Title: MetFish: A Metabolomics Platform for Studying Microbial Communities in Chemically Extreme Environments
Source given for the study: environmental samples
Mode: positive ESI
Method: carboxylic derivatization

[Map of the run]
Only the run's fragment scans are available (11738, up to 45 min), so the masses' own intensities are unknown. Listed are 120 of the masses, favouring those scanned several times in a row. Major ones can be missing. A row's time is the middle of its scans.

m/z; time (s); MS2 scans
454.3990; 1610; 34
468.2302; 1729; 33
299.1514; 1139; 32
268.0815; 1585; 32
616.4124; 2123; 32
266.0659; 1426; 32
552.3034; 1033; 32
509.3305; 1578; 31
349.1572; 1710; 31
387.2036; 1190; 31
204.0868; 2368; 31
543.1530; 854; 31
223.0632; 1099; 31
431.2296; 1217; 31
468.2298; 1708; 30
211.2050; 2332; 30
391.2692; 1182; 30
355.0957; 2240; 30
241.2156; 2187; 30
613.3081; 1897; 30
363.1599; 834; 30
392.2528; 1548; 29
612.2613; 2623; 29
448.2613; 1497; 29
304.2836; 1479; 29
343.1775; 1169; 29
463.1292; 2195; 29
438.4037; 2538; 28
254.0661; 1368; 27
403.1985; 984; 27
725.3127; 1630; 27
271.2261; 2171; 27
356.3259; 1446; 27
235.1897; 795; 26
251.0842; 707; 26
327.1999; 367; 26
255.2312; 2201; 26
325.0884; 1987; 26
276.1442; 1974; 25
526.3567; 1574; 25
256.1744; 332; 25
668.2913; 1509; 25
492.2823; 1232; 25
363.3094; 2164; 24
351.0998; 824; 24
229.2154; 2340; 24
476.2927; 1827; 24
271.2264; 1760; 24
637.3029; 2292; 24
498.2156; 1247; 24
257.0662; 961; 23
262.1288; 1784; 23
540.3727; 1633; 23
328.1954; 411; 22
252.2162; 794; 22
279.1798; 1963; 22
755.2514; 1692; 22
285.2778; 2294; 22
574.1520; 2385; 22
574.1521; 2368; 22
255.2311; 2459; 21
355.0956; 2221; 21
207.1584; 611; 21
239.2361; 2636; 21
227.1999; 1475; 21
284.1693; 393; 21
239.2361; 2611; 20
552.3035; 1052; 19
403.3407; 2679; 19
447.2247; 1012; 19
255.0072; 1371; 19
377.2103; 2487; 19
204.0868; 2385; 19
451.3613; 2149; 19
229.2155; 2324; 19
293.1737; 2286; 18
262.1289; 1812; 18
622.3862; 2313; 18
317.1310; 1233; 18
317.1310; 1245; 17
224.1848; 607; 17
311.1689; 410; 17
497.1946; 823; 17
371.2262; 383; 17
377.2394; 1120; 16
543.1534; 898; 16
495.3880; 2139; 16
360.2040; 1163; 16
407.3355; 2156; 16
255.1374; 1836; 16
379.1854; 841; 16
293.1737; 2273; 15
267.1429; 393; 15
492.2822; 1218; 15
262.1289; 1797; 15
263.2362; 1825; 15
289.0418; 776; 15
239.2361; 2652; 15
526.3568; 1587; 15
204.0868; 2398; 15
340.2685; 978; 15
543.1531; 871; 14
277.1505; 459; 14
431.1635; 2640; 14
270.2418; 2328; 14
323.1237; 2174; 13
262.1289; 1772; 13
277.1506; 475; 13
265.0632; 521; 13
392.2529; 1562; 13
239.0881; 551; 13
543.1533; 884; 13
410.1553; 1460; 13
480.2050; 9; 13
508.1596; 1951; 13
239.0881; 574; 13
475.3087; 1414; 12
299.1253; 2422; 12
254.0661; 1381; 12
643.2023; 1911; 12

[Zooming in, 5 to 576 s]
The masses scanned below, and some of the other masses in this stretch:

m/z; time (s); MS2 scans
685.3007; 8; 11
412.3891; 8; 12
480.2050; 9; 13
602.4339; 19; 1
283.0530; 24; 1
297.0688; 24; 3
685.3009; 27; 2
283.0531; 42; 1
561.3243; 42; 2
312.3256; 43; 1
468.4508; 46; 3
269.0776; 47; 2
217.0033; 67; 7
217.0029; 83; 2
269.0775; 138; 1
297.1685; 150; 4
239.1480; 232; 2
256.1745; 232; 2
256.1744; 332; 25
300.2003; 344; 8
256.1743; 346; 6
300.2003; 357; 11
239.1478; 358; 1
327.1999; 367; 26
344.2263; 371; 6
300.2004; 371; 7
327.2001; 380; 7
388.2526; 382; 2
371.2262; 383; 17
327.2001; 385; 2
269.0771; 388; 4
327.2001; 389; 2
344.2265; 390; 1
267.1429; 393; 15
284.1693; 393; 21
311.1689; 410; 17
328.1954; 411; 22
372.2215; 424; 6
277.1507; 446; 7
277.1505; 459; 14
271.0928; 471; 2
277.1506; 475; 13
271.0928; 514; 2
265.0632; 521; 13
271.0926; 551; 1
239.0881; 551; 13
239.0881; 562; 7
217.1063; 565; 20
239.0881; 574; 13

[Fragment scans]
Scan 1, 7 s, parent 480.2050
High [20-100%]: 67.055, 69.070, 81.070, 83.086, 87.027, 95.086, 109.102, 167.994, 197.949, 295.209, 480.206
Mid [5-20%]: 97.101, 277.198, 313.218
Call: Low-mass fragments fit 109.102 C8H13+, 97.101 C7H13+, 95.086 C7H11+, 83.086 C6H11+, 81.070 C6H9+, 69.070 C5H9+, 67.055 C5H7+.

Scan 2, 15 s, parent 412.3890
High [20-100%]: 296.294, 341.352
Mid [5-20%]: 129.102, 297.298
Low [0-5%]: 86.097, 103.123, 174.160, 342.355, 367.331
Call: Best ion formula, uncertain: C24H50N3O2+.

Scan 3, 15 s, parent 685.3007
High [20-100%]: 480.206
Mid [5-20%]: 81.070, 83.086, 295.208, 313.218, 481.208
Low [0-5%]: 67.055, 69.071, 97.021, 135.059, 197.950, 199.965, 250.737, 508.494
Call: Low-mass fragments fit 83.086 C6H11+, 81.070 C6H9+.

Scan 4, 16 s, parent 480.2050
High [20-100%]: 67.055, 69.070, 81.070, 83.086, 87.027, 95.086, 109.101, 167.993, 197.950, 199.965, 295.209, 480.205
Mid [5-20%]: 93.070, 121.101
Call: Low-mass fragments fit 121.101 C9H13+, 109.101 C8H13+, 95.086 C7H11+, 93.070 C7H9+, 83.086 C6H11+, 81.070 C6H9+, 69.070 C5H9+, 67.055 C5H7+.

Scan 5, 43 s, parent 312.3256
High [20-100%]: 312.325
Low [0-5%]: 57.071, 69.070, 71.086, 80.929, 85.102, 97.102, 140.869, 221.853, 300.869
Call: Composition C20H42NO+; not identified further.
Annotated peaks:
- 57.071 = C4H9+
- 69.070 = C5H9+
- 71.086 = C5H11+
- 85.102 = C6H13+
- 97.102 = C7H13+
- 312.325 = C20H42NO+ (precursor)

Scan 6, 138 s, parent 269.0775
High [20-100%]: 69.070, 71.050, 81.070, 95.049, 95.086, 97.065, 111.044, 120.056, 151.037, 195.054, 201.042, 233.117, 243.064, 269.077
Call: Best ion formula, uncertain: C14H14NaO4+.
Annotated peaks:
- 69.070 = C5H9+
- 71.050 = C4H7O+ loss of C10H7NaO3
- 81.070 = C6H9+ loss of C8H5NaO4
- 95.049 = C6H7O+ loss of C8H7NaO3
- 95.086 = C7H11+ loss of C7H3NaO4
- 97.065 = C6H9O+ loss of C8H5NaO3
- 111.044 = C6H7O2+ loss of C8H7NaO2
- 151.037 = C6H8NaO3+ loss of C8H6O
- 243.064 = C12H12NaO4+ loss of C2H2
- 269.077 = C14H14NaO4+ (precursor)

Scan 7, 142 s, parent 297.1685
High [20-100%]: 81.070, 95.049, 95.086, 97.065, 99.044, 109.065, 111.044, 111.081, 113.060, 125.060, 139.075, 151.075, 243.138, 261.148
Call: Composition C16H25O5+; not identified further.
Annotated peaks:
- 81.070 = C6H9+
- 95.049 = C6H7O+
- 95.086 = C7H11+
- 97.065 = C6H9O+
- 99.044 = C5H7O2+ loss of C11H18O3
- 109.065 = C7H9O+ loss of C9H16O4
- 111.044 = C6H7O2+ loss of C10H18O3
- 111.081 = C7H11O+ loss of C9H14O4
- 113.060 = C6H9O2+ loss of C10H16O3
- 125.060 = C7H9O2+ loss of C9H16O3
- 139.075 = C8H11O2+ loss of C8H14O3
- 151.075 = C9H11O2+ loss of C7H14O3
- 243.138 = C16H19O2+ loss of 3 H2O
- 261.148 = C16H21O3+ loss of 2 H2O

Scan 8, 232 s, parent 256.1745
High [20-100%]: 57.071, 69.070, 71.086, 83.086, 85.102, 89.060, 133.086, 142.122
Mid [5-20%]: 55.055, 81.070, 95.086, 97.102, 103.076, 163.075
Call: Composition C10H26NO6+; not identified further. This ion alone may not settle the call.
Annotated peaks:
- 55.055 = C4H7+
- 57.071 = C4H9+
- 69.070 = C5H9+
- 71.086 = C5H11+
- 81.070 = C6H9+
- 83.086 = C6H11+
- 85.102 = C6H13+
- 89.060 = C4H9O2+
- 95.086 = C7H11+
- 97.102 = C7H13+
- 103.076 = C5H11O2+
- 133.086 = C6H13O3+

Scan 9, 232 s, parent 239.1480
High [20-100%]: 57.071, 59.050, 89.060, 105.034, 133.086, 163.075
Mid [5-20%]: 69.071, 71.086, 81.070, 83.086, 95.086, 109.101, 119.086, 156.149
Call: Tentatively pentaethylene glycol, OCCOCCOCCOCCOCCO or a related isomer (C10H22O6, [M+H]+).
Annotated peaks:
- 57.071 = C4H9+ loss of C6H14O6
- 59.050 = C3H7O+ loss of C7H16O5
- 69.071 = C5H9+
- 71.086 = C5H11+ loss of C5H12O6
- 81.070 = C6H9+
- 83.086 = C6H11+
- 89.060 = C4H9O2+ loss of C6H14O4
- 95.086 = C7H11+
- 105.034 = C7H5O+
- 109.101 = C8H13+
- 119.086 = C9H11+
- 133.086 = C6H13O3+ loss of C4H10O3
Candidates for C10H22O6 [M+H]+, with the chance of each:
- pentaethylene glycol, OCCOCCOCCOCCOCCO (0.42)
- something else (0.58)

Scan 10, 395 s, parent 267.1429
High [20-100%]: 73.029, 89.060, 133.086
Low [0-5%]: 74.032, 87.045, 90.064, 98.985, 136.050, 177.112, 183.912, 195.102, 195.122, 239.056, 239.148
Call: Likely formula C11H22O7 ([M+H]+, ion C11H23O7+). Likely class: Carboxylic acids and derivatives.
Annotated peaks:
- 73.029 = C3H5O2+ loss of C8H18O5
- 89.060 = C4H9O2+ loss of C7H14O5
- 133.086 = C6H13O3+ loss of C5H10O4
Candidates for C11H22O7 [M+H]+, with the chance of each:
- O=COCCOCCOCCOCCOCCO (in silico) (0.22)
- something else (0.78)

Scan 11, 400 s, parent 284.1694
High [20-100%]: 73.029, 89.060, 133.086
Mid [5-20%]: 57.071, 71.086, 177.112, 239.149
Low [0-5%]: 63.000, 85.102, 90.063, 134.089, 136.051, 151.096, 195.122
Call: Elutes with scan 10, and the two masses fit one molecule, C11H22O7, as [M+H]+ there and [M+NH4]+ here. The ion is then C11H26NO7+.
Annotated peaks:
- 57.071 = C4H9+
- 71.086 = C5H11+
- 73.029 = C3H5O2+
- 89.060 = C4H9O2+ loss of C7H17NO5
- 133.086 = C6H13O3+ loss of C5H13NO4
- 177.112 = C8H17O4+ loss of C3H9NO3
- 239.149 = C10H23O6+ loss of CH3NO
Candidates for C11H22O7 [M+NH4]+, with the chance of each:
- O=COCCOCCOCCOCCOCCO (in silico) (0.21)
- something else (0.79)

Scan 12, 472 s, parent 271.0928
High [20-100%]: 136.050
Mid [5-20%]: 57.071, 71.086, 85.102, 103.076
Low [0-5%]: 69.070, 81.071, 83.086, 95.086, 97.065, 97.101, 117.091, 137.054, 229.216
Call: Composition C12H11N6O2+; not identified further. This ion alone may not settle the call.
Annotated peaks:
- 136.050 = C6H6N3O+ loss of C6H5N3O

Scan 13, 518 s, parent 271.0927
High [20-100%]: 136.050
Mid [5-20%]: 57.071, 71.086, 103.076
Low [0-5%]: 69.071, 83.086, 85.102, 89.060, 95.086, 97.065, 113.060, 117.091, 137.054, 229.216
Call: Composition C12H11N6O2+; not identified further. This ion alone may not settle the call.
Annotated peaks:
- 136.050 = C6H6N3O+ loss of C6H5N3O

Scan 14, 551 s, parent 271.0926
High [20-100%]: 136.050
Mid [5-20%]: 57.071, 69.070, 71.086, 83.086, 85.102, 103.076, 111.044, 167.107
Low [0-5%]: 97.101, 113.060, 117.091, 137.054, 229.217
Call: Best ion formula, uncertain: C12H11N6O2+. This ion alone may not settle the call.
Annotated peaks:
- 111.044 = C6H7O2+ loss of C6H4N6
- 136.050 = C6H6N3O+ loss of C6H5N3O

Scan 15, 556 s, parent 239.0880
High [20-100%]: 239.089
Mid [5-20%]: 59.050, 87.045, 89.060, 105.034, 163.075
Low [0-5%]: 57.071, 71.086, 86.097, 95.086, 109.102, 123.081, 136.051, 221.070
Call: Low-mass fragments fit 123.081 C8H11O+, 109.102 C8H13+, 95.086 C7H11+, 89.060 C4H9O2+, 87.045 C4H7O2+, 71.086 C5H11+, 59.050 C3H7O+. Often a marker: 89.060 (polyethylene glycol unit); isomers are possible.

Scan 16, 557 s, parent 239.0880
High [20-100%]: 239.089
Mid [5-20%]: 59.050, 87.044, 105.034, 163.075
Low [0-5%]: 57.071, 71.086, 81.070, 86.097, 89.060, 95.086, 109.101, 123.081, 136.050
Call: Low-mass fragments fit 136.050 C6H6N3O+, 123.081 C8H11O+, 109.101 C8H13+, 95.086 C7H11+, 89.060 C4H9O2+, 87.044 C4H7O2+, 81.070 C6H9+, 71.086 C5H11+, 59.050 C3H7O+, 57.071 C4H9+. Often a marker: 89.060 (polyethylene glycol unit); isomers are possible.

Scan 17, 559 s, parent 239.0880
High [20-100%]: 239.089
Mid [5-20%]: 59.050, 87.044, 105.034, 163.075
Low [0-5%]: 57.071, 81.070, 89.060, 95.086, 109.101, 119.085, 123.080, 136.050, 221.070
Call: [M+Na]+ of C10H16O5; best candidate, uncertain: Lactone G (AA-DEG), O=C1CCCCC(=O)OCCOCCO1. This ion alone may not settle the call.
Annotated peaks:
- 57.071 = C4H9+ loss of C6H7NaO5
- 59.050 = C3H7O+ loss of C7H9NaO4
- 81.070 = C6H9+ loss of C4H7NaO5
- 87.044 = C4H7O2+ loss of C6H9NaO3
- 89.060 = C4H9O2+ loss of C6H7NaO3
- 95.086 = C7H11+ loss of C3H5NaO5
- 105.034 = C7H5O+
- 109.101 = C8H13+ loss of C2H3NaO5
- 119.085 = C9H11+
- 123.080 = C8H11O+ loss of C2H5NaO4
- 163.075 = C10H11O2+
- 239.089 = C10H16NaO5+ (precursor)

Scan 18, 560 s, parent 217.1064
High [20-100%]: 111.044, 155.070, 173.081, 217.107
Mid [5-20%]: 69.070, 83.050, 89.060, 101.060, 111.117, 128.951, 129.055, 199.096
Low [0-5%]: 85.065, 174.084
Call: [M+H]+ of C10H16O5; best candidate, uncertain: Lactone G (AA-DEG), O=C1CCCCC(=O)OCCOCCO1.
Annotated peaks:
- 69.070 = C5H9+ loss of C5H8O5
- 83.050 = C5H7O+ loss of C5H10O4
- 89.060 = C4H9O2+ loss of C6H8O3
- 101.060 = C5H9O2+ loss of C5H8O3
- 111.044 = C6H7O2+ loss of C4H10O3
- 111.117 = C8H15+ loss of C2H2O5
- 129.055 = C6H9O3+ loss of C4H8O2
- 155.070 = C8H11O3+ loss of C2H6O2
- 173.081 = C8H13O4+ loss of C2H4O
- 199.096 = C10H15O4+ loss of H2O
- 217.107 = C10H17O5+ (precursor)
Candidates for C10H16O5 [M+H]+, with the chance of each:
- Lactone G (AA-DEG), O=C1CCCCC(=O)OCCOCCO1 (0.62)
- something else (0.38)

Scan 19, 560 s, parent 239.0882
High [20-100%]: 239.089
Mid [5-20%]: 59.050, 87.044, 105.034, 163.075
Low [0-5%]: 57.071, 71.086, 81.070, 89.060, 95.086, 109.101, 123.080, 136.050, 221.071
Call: [M+Na]+ of C10H16O5; best candidate, uncertain: Lactone G (AA-DEG), O=C1CCCCC(=O)OCCOCCO1. This ion alone may not settle the call.
Annotated peaks:
- 57.071 = C4H9+ loss of C6H7NaO5
- 59.050 = C3H7O+ loss of C7H9NaO4
- 71.086 = C5H11+ loss of C5H5NaO5
- 81.070 = C6H9+ loss of C4H7NaO5
- 87.044 = C4H7O2+ loss of C6H9NaO3
- 89.060 = C4H9O2+ loss of C6H7NaO3
- 95.086 = C7H11+ loss of C3H5NaO5
- 105.034 = C7H5O+
- 109.101 = C8H13+ loss of C2H3NaO5
- 123.080 = C8H11O+ loss of C2H5NaO4
- 163.075 = C10H11O2+
- 239.089 = C10H16NaO5+ (precursor)

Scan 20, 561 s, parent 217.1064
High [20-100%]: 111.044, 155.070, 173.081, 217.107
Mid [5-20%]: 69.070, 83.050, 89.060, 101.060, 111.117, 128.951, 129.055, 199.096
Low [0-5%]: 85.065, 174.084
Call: [M+H]+ of C10H16O5; best candidate, uncertain: Lactone G (AA-DEG), O=C1CCCCC(=O)OCCOCCO1.
Annotated peaks:
- 69.070 = C5H9+ loss of C5H8O5
- 83.050 = C5H7O+ loss of C5H10O4
- 89.060 = C4H9O2+ loss of C6H8O3
- 101.060 = C5H9O2+ loss of C5H8O3
- 111.044 = C6H7O2+ loss of C4H10O3
- 111.117 = C8H15+ loss of C2H2O5
- 129.055 = C6H9O3+ loss of C4H8O2
- 155.070 = C8H11O3+ loss of C2H6O2
- 173.081 = C8H13O4+ loss of C2H4O
- 199.096 = C10H15O4+ loss of H2O
- 217.107 = C10H17O5+ (precursor)
Candidates for C10H16O5 [M+H]+, with the chance of each:
- Lactone G (AA-DEG), O=C1CCCCC(=O)OCCOCCO1 (0.62)
- something else (0.38)

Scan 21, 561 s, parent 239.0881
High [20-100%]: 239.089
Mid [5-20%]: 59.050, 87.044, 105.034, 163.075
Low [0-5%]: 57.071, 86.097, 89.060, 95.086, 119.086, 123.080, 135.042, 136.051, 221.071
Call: Low-mass fragments fit 123.080 C8H11O+, 95.086 C7H11+, 89.060 C4H9O2+, 87.044 C4H7O2+, 59.050 C3H7O+. Often a marker: 89.060 (polyethylene glycol unit); isomers are possible.

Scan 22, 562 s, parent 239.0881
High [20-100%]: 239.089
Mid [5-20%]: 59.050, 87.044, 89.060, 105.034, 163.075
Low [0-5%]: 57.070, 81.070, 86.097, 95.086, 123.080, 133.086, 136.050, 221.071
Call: Low-mass fragments fit 133.086 C6H13O3+, 123.080 C8H11O+, 95.086 C7H11+, 89.060 C4H9O2+, 87.044 C4H7O2+, 81.070 C6H9+, 59.050 C3H7O+, 57.070 C4H9+. Often a marker: 133.086 (polyethylene glycol unit), 89.060 (polyethylene glycol unit); isomers are possible.

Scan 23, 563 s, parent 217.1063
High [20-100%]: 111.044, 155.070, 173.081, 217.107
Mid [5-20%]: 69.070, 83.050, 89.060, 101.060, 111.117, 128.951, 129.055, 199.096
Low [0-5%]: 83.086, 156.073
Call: [M+H]+ of C10H16O5; best candidate, uncertain: Lactone G (AA-DEG), O=C1CCCCC(=O)OCCOCCO1.
Annotated peaks:
- 69.070 = C5H9+ loss of C5H8O5
- 83.050 = C5H7O+ loss of C5H10O4
- 89.060 = C4H9O2+ loss of C6H8O3
- 101.060 = C5H9O2+ loss of C5H8O3
- 111.044 = C6H7O2+ loss of C4H10O3
- 111.117 = C8H15+ loss of C2H2O5
- 129.055 = C6H9O3+ loss of C4H8O2
- 155.070 = C8H11O3+ loss of C2H6O2
- 173.081 = C8H13O4+ loss of C2H4O
- 199.096 = C10H15O4+ loss of H2O
- 217.107 = C10H17O5+ (precursor)
Candidates for C10H16O5 [M+H]+, with the chance of each:
- Lactone G (AA-DEG), O=C1CCCCC(=O)OCCOCCO1 (0.62)
- something else (0.38)

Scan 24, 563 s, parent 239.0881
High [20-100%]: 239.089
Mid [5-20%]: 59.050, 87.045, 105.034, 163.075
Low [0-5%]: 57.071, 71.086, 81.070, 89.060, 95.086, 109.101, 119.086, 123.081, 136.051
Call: [M+Na]+ of C10H16O5; best candidate, uncertain: Lactone G (AA-DEG), O=C1CCCCC(=O)OCCOCCO1. This ion alone may not settle the call.
Annotated peaks:
- 57.071 = C4H9+ loss of C6H7NaO5
- 59.050 = C3H7O+ loss of C7H9NaO4
- 71.086 = C5H11+ loss of C5H5NaO5
- 81.070 = C6H9+ loss of C4H7NaO5
- 87.045 = C4H7O2+ loss of C6H9NaO3
- 89.060 = C4H9O2+ loss of C6H7NaO3
- 95.086 = C7H11+ loss of C3H5NaO5
- 105.034 = C7H5O+
- 109.101 = C8H13+ loss of C2H3NaO5
- 119.086 = C9H11+
- 123.081 = C8H11O+ loss of C2H5NaO4
- 163.075 = C10H11O2+
- 239.089 = C10H16NaO5+ (precursor)

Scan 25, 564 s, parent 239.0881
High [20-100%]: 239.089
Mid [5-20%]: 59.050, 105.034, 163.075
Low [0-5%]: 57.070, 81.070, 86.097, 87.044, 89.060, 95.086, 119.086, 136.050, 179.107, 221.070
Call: Low-mass fragments fit 136.050 C6H6N3O+, 95.086 C7H11+, 89.060 C4H9O2+, 87.044 C4H7O2+, 81.070 C6H9+, 59.050 C3H7O+, 57.070 C4H9+. Often a marker: 89.060 (polyethylene glycol unit); isomers are possible.

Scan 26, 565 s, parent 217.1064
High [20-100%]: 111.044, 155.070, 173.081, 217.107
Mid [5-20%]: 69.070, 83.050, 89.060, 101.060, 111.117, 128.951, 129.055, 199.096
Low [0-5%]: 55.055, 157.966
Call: [M+H]+ of C10H16O5; best candidate, uncertain: Lactone G (AA-DEG), O=C1CCCCC(=O)OCCOCCO1.
Annotated peaks:
- 69.070 = C5H9+ loss of C5H8O5
- 83.050 = C5H7O+ loss of C5H10O4
- 89.060 = C4H9O2+ loss of C6H8O3
- 101.060 = C5H9O2+ loss of C5H8O3
- 111.044 = C6H7O2+ loss of C4H10O3
- 111.117 = C8H15+ loss of C2H2O5
- 129.055 = C6H9O3+ loss of C4H8O2
- 155.070 = C8H11O3+ loss of C2H6O2
- 173.081 = C8H13O4+ loss of C2H4O
- 199.096 = C10H15O4+ loss of H2O
- 217.107 = C10H17O5+ (precursor)
Candidates for C10H16O5 [M+H]+, with the chance of each:
- Lactone G (AA-DEG), O=C1CCCCC(=O)OCCOCCO1 (0.62)
- something else (0.38)

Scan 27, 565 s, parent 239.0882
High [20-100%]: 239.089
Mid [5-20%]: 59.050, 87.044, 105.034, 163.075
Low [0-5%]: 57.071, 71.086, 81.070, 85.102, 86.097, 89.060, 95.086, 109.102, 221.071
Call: Low-mass fragments fit 109.102 C8H13+, 95.086 C7H11+, 89.060 C4H9O2+, 87.044 C4H7O2+, 85.102 C6H13+, 81.070 C6H9+, 71.086 C5H11+, 59.050 C3H7O+, 57.071 C4H9+. Often a marker: 89.060 (polyethylene glycol unit); isomers are possible.

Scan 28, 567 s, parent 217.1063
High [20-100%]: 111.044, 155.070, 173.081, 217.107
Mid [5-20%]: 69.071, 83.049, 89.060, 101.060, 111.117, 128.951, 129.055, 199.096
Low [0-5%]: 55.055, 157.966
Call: [M+H]+ of C10H16O5; best candidate, uncertain: Lactone G (AA-DEG), O=C1CCCCC(=O)OCCOCCO1.
Annotated peaks:
- 69.071 = C5H9+ loss of C5H8O5
- 83.049 = C5H7O+ loss of C5H10O4
- 89.060 = C4H9O2+ loss of C6H8O3
- 101.060 = C5H9O2+ loss of C5H8O3
- 111.044 = C6H7O2+ loss of C4H10O3
- 111.117 = C8H15+ loss of C2H2O5
- 129.055 = C6H9O3+ loss of C4H8O2
- 155.070 = C8H11O3+ loss of C2H6O2
- 173.081 = C8H13O4+ loss of C2H4O
- 199.096 = C10H15O4+ loss of H2O
- 217.107 = C10H17O5+ (precursor)
Candidates for C10H16O5 [M+H]+, with the chance of each:
- Lactone G (AA-DEG), O=C1CCCCC(=O)OCCOCCO1 (0.62)
- something else (0.38)

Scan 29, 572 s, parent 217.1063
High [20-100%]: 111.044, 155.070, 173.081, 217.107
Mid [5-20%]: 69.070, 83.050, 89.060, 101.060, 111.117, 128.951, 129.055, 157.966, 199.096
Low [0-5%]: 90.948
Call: [M+H]+ of C10H16O5; best candidate, uncertain: Lactone G (AA-DEG), O=C1CCCCC(=O)OCCOCCO1.
Annotated peaks:
- 69.070 = C5H9+ loss of C5H8O5
- 83.050 = C5H7O+ loss of C5H10O4
- 89.060 = C4H9O2+ loss of C6H8O3
- 101.060 = C5H9O2+ loss of C5H8O3
- 111.044 = C6H7O2+ loss of C4H10O3
- 111.117 = C8H15+ loss of C2H2O5
- 129.055 = C6H9O3+ loss of C4H8O2
- 155.070 = C8H11O3+ loss of C2H6O2
- 173.081 = C8H13O4+ loss of C2H4O
- 199.096 = C10H15O4+ loss of H2O
- 217.107 = C10H17O5+ (precursor)
Candidates for C10H16O5 [M+H]+, with the chance of each:
- Lactone G (AA-DEG), O=C1CCCCC(=O)OCCOCCO1 (0.61)
- something else (0.39)

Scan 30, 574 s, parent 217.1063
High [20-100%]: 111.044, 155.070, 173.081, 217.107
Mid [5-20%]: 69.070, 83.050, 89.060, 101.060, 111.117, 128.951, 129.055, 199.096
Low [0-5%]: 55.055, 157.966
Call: [M+H]+ of C10H16O5; best candidate, uncertain: Lactone G (AA-DEG), O=C1CCCCC(=O)OCCOCCO1.
Annotated peaks:
- 55.055 = C4H7+ loss of C6H10O5
- 69.070 = C5H9+ loss of C5H8O5
- 83.050 = C5H7O+ loss of C5H10O4
- 89.060 = C4H9O2+ loss of C6H8O3
- 101.060 = C5H9O2+ loss of C5H8O3
- 111.044 = C6H7O2+ loss of C4H10O3
- 111.117 = C8H15+ loss of C2H2O5
- 129.055 = C6H9O3+ loss of C4H8O2
- 155.070 = C8H11O3+ loss of C2H6O2
- 173.081 = C8H13O4+ loss of C2H4O
- 199.096 = C10H15O4+ loss of H2O
- 217.107 = C10H17O5+ (precursor)
Candidates for C10H16O5 [M+H]+, with the chance of each:
- Lactone G (AA-DEG), O=C1CCCCC(=O)OCCOCCO1 (0.61)
- something else (0.39)

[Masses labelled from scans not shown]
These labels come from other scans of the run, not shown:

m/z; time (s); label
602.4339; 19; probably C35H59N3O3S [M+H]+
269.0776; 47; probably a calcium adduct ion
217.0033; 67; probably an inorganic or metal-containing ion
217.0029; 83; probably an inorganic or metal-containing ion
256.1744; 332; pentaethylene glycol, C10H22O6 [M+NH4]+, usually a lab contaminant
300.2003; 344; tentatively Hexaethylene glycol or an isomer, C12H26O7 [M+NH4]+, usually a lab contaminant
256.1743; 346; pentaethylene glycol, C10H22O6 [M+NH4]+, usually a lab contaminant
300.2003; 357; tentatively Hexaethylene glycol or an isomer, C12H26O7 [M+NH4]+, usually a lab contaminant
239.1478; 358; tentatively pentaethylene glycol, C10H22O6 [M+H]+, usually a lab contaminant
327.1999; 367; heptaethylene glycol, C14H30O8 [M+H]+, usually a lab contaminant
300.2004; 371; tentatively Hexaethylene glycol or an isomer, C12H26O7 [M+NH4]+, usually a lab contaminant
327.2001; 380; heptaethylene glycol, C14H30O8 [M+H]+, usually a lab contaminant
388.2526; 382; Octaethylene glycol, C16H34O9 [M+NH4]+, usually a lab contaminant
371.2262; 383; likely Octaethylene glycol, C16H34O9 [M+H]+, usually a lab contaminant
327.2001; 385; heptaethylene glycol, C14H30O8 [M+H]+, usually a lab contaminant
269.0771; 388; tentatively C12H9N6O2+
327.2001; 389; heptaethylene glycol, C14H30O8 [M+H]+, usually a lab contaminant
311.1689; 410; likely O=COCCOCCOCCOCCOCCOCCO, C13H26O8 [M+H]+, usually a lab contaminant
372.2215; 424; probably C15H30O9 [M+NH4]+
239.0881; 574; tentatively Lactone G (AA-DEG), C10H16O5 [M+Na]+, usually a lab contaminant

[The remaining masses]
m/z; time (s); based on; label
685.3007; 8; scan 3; no label
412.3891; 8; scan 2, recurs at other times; tentatively C24H50N3O2+ (perhaps background, or a peak's tail)
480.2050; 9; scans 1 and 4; no label
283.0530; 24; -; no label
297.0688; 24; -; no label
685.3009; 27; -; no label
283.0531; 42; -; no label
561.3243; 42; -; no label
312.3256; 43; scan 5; C20H42NO+
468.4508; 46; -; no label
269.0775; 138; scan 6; tentatively C14H14NaO4+
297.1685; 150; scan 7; C16H25O5+
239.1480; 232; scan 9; tentatively pentaethylene glycol or an isomer, C10H22O6 [M+H]+, usually a lab contaminant
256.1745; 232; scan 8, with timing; probably [M+NH4]+ of the molecule that gives 239.1480 (tentatively pentaethylene glycol or an isomer), usually a lab contaminant
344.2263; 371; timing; probably [M+NH4]+ of the molecule that gives 327.1999 (heptaethylene glycol), usually a lab contaminant
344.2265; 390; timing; probably [M+NH4]+ of the molecule that gives 327.2001 (heptaethylene glycol), usually a lab contaminant
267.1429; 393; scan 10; probably C11H22O7 [M+H]+
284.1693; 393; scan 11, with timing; probably [M+NH4]+ of the molecule that gives 267.1429 (C11H22O7)
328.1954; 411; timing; probably [M+NH4]+ of the molecule that gives 311.1689 (likely O=COCCOCCOCCOCCOCCOCCO), usually a lab contaminant
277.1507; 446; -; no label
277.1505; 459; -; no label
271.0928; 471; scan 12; probably C12H11N6O2+
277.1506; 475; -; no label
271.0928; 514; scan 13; probably C12H11N6O2+
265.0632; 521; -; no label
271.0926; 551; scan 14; tentatively C12H11N6O2+
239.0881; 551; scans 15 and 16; no label
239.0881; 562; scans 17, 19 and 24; tentatively Lactone G (AA-DEG), C10H16O5 [M+Na]+, usually a lab contaminant
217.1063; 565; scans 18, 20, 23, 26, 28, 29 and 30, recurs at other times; tentatively Lactone G (AA-DEG), C10H16O5 [M+H]+, usually a lab contaminant (perhaps background, or a peak's tail)

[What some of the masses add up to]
- At 232 s, 2 masses probably come from one molecule, tentatively pentaethylene glycol or an isomer (C10H22O6), usually a lab contaminant: 239.1480 [M+H]+ and 256.1745 [M+NH4]+.
- At 367 s, 2 masses probably come from one molecule, heptaethylene glycol (C14H30O8), usually a lab contaminant: 327.1999 [M+H]+ and 344.2263 [M+NH4]+.
- At 389 s, 2 masses probably come from one molecule, heptaethylene glycol (C14H30O8), usually a lab contaminant: 327.2001 [M+H]+ and 344.2265 [M+NH4]+.
- At 393 s, 2 masses probably come from one molecule, C11H22O7: 267.1429 [M+H]+ and 284.1693 [M+NH4]+.
- At 410 s, 2 masses probably come from one molecule, likely O=COCCOCCOCCOCCOCCOCCO (C13H26O8), usually a lab contaminant: 311.1689 [M+H]+ and 328.1954 [M+NH4]+.